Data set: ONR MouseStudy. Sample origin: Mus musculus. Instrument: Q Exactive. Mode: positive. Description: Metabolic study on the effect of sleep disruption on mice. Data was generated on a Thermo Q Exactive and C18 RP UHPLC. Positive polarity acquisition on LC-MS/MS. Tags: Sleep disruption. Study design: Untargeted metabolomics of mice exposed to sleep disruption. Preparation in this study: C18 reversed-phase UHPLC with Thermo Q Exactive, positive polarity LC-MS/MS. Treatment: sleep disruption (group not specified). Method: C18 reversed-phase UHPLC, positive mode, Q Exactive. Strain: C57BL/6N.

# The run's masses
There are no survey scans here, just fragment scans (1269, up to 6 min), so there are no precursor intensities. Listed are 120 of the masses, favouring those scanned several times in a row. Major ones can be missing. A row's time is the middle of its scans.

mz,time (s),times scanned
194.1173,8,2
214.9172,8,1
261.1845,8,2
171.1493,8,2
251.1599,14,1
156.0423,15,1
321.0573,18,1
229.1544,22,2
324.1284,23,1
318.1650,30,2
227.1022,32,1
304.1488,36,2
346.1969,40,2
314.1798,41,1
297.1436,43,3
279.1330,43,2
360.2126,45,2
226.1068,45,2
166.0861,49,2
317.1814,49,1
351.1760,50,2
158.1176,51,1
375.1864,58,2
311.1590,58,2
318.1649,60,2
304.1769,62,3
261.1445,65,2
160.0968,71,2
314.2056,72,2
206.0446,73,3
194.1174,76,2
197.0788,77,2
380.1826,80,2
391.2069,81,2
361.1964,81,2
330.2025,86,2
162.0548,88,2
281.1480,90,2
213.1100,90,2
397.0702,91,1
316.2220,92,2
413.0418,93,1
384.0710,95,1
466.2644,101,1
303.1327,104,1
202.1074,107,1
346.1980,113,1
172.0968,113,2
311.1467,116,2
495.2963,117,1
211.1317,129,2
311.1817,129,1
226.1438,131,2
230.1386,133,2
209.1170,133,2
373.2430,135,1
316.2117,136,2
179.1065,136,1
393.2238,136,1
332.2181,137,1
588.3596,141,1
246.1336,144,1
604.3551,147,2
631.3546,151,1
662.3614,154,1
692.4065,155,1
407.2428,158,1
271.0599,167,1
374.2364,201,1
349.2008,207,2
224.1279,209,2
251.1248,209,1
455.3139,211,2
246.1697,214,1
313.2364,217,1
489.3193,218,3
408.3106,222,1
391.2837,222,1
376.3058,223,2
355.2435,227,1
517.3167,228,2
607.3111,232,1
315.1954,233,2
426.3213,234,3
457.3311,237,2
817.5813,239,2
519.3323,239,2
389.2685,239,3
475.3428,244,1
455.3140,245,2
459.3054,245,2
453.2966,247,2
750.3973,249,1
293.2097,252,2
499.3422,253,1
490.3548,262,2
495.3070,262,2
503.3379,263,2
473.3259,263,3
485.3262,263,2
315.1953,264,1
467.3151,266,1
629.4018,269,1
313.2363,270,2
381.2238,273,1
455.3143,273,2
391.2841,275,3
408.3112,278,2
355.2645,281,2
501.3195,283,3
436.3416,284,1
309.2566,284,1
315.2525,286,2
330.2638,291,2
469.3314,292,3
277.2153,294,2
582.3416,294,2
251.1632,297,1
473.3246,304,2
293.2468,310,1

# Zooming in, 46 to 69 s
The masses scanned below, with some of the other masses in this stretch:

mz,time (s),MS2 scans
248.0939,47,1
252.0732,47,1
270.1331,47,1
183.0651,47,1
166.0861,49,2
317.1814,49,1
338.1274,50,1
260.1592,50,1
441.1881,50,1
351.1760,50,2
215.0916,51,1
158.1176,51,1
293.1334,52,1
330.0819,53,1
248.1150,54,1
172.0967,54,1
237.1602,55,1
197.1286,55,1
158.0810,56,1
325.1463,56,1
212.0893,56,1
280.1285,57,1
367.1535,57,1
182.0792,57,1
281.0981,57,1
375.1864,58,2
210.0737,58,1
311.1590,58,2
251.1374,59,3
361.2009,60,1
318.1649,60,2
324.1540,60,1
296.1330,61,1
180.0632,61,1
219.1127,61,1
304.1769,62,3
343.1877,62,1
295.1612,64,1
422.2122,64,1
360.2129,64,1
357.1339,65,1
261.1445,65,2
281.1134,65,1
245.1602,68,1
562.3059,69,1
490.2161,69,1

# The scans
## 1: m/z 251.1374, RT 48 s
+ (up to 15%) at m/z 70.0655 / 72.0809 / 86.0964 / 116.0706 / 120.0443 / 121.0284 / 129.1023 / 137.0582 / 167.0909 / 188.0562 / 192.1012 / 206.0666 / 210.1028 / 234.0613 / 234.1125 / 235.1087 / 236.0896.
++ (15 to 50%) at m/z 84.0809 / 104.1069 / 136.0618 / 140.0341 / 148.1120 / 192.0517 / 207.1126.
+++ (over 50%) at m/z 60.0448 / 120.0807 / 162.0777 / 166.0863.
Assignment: Ion C11H20N2NaO3+, likely [M+Na]+ of C11H20N2O3; structure open. This scan alone may not settle the call. Confidence 0.71.

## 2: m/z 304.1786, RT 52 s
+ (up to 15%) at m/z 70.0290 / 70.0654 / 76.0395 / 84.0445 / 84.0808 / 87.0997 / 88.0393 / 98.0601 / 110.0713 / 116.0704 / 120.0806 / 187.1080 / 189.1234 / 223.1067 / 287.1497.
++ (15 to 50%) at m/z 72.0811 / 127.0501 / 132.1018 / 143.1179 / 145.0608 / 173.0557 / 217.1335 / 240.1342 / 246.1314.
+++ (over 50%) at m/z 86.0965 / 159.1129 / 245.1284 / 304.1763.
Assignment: Fragment formulas: 245.1284 C14H17N2O2+, 217.1335 C13H17N2O+, 159.1129 C7H15N2O2+, 132.1018 C6H14NO2+, 86.0965 C5H12N+, 72.0811 C4H10N+. [M+H]+ of C15H21N5O2; a weak lead is N=C(N)NCCCC1NC(=O)C(Cc2ccccc2)NC1=O or something close to it. Confidence 0.69. Class: Carboxylic acids and derivatives.

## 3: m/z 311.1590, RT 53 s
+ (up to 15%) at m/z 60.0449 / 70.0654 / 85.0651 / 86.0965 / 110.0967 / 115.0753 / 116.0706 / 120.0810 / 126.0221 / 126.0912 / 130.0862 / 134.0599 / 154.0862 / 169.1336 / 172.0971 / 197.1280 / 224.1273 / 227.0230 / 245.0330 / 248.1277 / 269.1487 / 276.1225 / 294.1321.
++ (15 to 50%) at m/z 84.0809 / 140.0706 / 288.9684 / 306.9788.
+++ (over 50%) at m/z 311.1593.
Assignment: Mass differences fit NH3 to 294.1321, H2O + NH3 to 276.1225, C2H2O to 269.1487. Ion formula probably C15H23N2O5+. This scan alone may not settle the call. Confidence 0.82.

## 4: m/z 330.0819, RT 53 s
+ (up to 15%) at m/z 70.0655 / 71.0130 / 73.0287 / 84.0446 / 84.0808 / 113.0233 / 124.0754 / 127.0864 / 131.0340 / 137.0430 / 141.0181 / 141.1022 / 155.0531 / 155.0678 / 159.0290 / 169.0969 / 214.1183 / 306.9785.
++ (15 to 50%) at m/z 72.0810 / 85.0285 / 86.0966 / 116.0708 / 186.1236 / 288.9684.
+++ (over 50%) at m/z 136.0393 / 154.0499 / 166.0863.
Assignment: Mass differences fit C6H8O6 to 154.0499. Fragments: 166.0863 C9H12NO2+, 154.0499 C7H8NO3+, 136.0393 C7H6NO2+, 72.0810 C4H10N+. Ion C13H16NO9+, likely [M+H]+ of C13H15NO9; structure open. Confidence 0.76. Class: Organooxygen compounds.

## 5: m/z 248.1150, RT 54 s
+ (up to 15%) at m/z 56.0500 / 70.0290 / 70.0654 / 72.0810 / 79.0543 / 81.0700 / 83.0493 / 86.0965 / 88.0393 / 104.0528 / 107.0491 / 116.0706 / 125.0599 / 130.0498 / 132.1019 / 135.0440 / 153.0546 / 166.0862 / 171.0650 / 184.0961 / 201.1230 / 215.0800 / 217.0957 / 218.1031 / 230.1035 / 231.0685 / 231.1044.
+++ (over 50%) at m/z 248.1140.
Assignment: Low-mass fragments fit 116.0706 C5H10NO2+, 88.0393 C3H6NO2+, 86.0965 C5H12N+, 70.0654 C4H8N+, 56.0500 C3H6N+.

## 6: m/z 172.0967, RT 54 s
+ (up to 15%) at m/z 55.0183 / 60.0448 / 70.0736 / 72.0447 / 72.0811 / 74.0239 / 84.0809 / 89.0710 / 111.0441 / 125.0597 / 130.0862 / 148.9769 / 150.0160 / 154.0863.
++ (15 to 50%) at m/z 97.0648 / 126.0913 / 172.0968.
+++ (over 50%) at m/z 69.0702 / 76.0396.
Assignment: Fragment formulas: 97.0648 C6H9O+, 76.0396 C2H6NO2+, 69.0702 C5H9+. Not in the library, but it fragments like 3,4,5,6-Tetrahydrohippuric acid (O=C(O)C=NC(=O)C1CCCCC1) offset by -12.0000 = -C. Ion C8H14NO3+, neutral C8H13NO3. The link is tentative.

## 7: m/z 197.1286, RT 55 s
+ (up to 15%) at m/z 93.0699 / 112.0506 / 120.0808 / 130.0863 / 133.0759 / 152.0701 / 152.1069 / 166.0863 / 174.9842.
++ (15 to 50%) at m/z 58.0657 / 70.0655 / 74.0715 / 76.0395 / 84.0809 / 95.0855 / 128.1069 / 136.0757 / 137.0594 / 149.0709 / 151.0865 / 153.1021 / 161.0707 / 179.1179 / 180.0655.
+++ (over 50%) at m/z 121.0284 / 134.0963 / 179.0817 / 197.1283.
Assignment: Mass differences fit H2O to 179.1179, CH5N to 166.0863, C2H7N to 152.0701, C2H6O to 151.0865. Peaks explained: 134.0963 C9H12N+, 84.0809 C5H10N+. Ion formula probably C10H17N2O2+. May be an in-source fragment. Confidence 0.80.

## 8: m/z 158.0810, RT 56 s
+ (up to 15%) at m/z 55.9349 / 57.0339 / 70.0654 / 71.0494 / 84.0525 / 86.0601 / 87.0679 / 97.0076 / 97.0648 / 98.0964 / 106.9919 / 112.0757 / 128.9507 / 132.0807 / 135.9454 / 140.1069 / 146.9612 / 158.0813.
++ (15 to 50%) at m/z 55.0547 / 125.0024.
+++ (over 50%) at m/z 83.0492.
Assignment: Fragment formulas: 112.0757 C6H10NO+, 86.0601 C4H8NO+, 83.0492 C5H7O+, 71.0494 C4H7O+, 70.0654 C4H8N+, 55.0547 C4H7+. Ion C7H12NO3+, likely [M+H]+ of C7H11NO3; structure open. Confidence 0.93.
Possible structures for C7H11NO3 [M+H]+ (probability): CC(C)=CC(=O)NCC(=O)O: 0.06 | Tiglylglycine, CC=C(C)C(=O)NCC(=O)O: 0.06 | something else: 0.88

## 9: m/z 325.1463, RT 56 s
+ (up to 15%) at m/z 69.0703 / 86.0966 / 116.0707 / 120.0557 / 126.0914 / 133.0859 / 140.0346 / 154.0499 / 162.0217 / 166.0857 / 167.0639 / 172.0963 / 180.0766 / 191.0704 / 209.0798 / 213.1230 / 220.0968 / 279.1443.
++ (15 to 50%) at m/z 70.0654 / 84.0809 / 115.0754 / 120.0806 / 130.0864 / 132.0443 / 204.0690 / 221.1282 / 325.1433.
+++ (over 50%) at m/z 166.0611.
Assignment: Low-mass fragments fit 120.0806 C8H10N+, 116.0707 C5H10NO2+, 84.0809 C5H10N+, 70.0654 C4H8N+, 69.0703 C5H9+.

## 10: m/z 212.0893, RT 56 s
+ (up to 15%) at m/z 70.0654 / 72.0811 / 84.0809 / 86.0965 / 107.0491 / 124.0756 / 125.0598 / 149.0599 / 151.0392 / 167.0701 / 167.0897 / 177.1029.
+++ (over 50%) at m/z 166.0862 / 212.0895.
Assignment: Ion formula probably C8H15NNaO4+. This spectrum alone may not be enough to confirm it.

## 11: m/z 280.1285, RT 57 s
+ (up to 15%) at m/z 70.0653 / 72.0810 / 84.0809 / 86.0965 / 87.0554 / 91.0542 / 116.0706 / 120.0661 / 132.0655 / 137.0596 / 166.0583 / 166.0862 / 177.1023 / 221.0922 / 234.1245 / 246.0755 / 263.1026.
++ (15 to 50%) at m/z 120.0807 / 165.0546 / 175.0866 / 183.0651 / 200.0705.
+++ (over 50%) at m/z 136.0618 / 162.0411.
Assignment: Peaks explained: 165.0546 C9H9O3+, 120.0807 C8H10N+. [M+H]+ of C13H17N3O4; a weak lead is asparaginyl-phenylalanine, NC(=O)CC(N)C(=O)NC(Cc1ccccc1)C(=O)O or something close to it. Confidence 0.56. Class: Carboxylic acids and derivatives.

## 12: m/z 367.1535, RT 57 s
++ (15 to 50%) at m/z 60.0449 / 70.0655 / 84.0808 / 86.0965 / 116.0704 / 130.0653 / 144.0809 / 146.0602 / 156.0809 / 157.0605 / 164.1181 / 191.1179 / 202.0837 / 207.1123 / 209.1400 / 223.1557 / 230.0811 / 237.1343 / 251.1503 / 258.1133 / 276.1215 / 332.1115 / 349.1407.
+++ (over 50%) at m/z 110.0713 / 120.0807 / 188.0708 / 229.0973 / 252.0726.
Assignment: Low-mass fragments fit 156.0809 C11H10N+, 144.0809 C10H10N+, 120.0807 C8H10N+, 70.0655 C4H8N+, 60.0449 C2H6NO+.

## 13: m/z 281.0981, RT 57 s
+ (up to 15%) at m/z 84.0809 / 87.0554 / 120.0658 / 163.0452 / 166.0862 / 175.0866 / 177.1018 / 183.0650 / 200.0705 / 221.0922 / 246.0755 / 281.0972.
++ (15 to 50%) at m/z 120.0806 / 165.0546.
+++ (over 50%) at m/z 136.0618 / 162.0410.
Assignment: Fragments: 162.0410 C6H4N5O+, 136.0618 C5H6N5+, 120.0658 C4H10NO3+, 87.0554 C3H7N2O+, 84.0809 C5H10N+. Ion C10H13N6O4+, likely [M+H]+ of C10H12N6O4; structure open. Confidence 0.96.
Possible structures for C10H12N6O4 [M+H]+ (probability): 3-hydroxy-2-(7H-purin-6-ylcarbamoylamino)butanoic acid, CC(O)C(NC(=O)Nc1ncnc2nc[nH]c12)C(=O)O: 0.47 | something else: 0.53

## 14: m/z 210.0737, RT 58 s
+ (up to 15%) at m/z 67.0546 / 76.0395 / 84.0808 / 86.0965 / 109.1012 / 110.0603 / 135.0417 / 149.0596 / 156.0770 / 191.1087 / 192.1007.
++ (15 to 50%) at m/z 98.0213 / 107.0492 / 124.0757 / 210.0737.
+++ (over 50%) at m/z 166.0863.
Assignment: Low-mass fragments fit 110.0603 C6H8NO+, 86.0965 C5H12N+, 84.0808 C5H10N+, 76.0395 C2H6NO2+, 67.0546 C5H7+.

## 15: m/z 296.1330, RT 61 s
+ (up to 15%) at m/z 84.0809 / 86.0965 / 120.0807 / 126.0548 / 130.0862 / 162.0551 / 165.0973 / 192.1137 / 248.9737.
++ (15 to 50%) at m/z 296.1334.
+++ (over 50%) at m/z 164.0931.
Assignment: Ion formula probably C12H18N5O4+. This scan alone may not settle the call. Confidence 0.66.
Possible structures for C12H17N5O4 [M+H]+ (probability): n6-ethyladenosine, CCNc1ncnc2c1ncn2C1OC(CO)C(O)C1O: 0.23 | N6,N6-Dimethyladenosine, CN(C)c1ncnc2c1ncn2C1OC(CO)C(O)C1O: 0.03 | something else: 0.74

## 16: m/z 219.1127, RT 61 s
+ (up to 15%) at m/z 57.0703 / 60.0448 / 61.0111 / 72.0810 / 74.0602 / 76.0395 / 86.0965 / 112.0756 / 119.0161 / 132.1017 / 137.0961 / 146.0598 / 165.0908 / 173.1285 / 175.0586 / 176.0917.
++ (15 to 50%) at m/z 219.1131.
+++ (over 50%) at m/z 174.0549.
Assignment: Mass differences fit C2H7N to 174.0549. Assigned product ions: 174.0549 C10H8NO2+, 60.0448 C2H6NO+. Ion C12H15N2O2+, likely [M+H]+ of C12H14N2O2; structure open. Confidence 0.78.

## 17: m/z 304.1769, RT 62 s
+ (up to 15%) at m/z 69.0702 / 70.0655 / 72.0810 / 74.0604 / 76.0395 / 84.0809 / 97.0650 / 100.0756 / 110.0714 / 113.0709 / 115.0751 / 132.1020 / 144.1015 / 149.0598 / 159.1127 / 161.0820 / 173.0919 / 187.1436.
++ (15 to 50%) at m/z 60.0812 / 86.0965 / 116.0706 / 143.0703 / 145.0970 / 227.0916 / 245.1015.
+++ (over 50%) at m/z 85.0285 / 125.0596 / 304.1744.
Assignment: Peaks explained: 125.0596 C7H9O2+, 85.0285 C4H5O2+. Likely the lipid CAR 7:1;O2 (C14H25NO6, [M+H]+). Confidence 0.74.

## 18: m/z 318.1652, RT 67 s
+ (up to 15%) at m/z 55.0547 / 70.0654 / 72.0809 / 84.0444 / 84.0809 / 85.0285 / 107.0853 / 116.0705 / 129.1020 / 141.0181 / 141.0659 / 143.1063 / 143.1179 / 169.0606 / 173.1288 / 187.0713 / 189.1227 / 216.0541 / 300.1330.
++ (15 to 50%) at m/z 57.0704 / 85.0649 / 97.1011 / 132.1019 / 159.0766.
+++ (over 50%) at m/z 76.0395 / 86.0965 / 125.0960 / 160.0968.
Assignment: Assigned ions: 160.0968 C7H14NO3+, 125.0960 C8H13O+, 86.0965 C5H12N+, 76.0395 C2H6NO2+. Ion formula probably C13H24N3O6+. Confidence 0.55.
Possible structures for C13H23N3O6 [M+H]+ (probability): Gly-Glu-Leu, CC(C)CC(NC(=O)C(CCC(=O)O)NC(=O)CN)C(=O)O: 0.10 | Glu-Gly-Ile, CCC(C)C(NC(=O)CNC(=O)C(N)CCC(=O)O)C(=O)O: 0.05 | Leu-Glu-Gly, CC(C)CC(N)C(=O)NC(CCC(=O)O)C(=O)NCC(=O)O: 0.03 | something else: 0.82

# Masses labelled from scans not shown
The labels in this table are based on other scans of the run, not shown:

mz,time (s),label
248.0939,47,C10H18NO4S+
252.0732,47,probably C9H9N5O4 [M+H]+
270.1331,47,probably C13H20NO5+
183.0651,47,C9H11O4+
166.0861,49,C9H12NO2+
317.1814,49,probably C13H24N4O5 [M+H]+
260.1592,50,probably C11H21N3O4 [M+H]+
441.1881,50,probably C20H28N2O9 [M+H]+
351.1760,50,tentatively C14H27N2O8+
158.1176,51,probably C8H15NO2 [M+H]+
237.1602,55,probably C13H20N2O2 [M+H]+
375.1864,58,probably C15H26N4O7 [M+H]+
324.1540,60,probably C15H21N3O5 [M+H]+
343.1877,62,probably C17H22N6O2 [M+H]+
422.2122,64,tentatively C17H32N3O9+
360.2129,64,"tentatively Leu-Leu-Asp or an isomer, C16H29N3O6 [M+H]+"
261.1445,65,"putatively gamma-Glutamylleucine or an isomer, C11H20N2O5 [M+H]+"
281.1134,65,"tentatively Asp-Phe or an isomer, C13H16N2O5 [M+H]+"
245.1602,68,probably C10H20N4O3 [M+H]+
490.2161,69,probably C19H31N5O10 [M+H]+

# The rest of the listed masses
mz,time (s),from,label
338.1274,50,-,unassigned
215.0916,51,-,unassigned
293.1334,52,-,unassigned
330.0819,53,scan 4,probably C13H15NO9 [M+H]+
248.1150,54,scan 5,unassigned
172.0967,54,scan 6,C8H14NO3+
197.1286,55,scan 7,tentatively C10H17N2O2+
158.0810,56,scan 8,probably C7H11NO3 [M+H]+
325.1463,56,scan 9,unassigned
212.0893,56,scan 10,tentatively C8H15NNaO4+
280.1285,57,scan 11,"tentatively asparaginyl-phenylalanine or an isomer, C13H17N3O4 [M+H]+"
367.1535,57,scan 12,unassigned
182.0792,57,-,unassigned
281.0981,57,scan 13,probably C10H12N6O4 [M+H]+
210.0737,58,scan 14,unassigned
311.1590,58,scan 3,tentatively C15H23N2O5+
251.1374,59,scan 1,probably C11H20N2O3 [M+Na]+
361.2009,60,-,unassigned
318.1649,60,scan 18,tentatively C13H24N3O6+
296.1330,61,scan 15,tentatively C12H18N5O4+
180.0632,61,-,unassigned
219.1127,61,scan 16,probably C12H14N2O2 [M+H]+
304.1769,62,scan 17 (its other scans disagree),"likely CAR 7:1;O2, C14H25NO6 [M+H]+"
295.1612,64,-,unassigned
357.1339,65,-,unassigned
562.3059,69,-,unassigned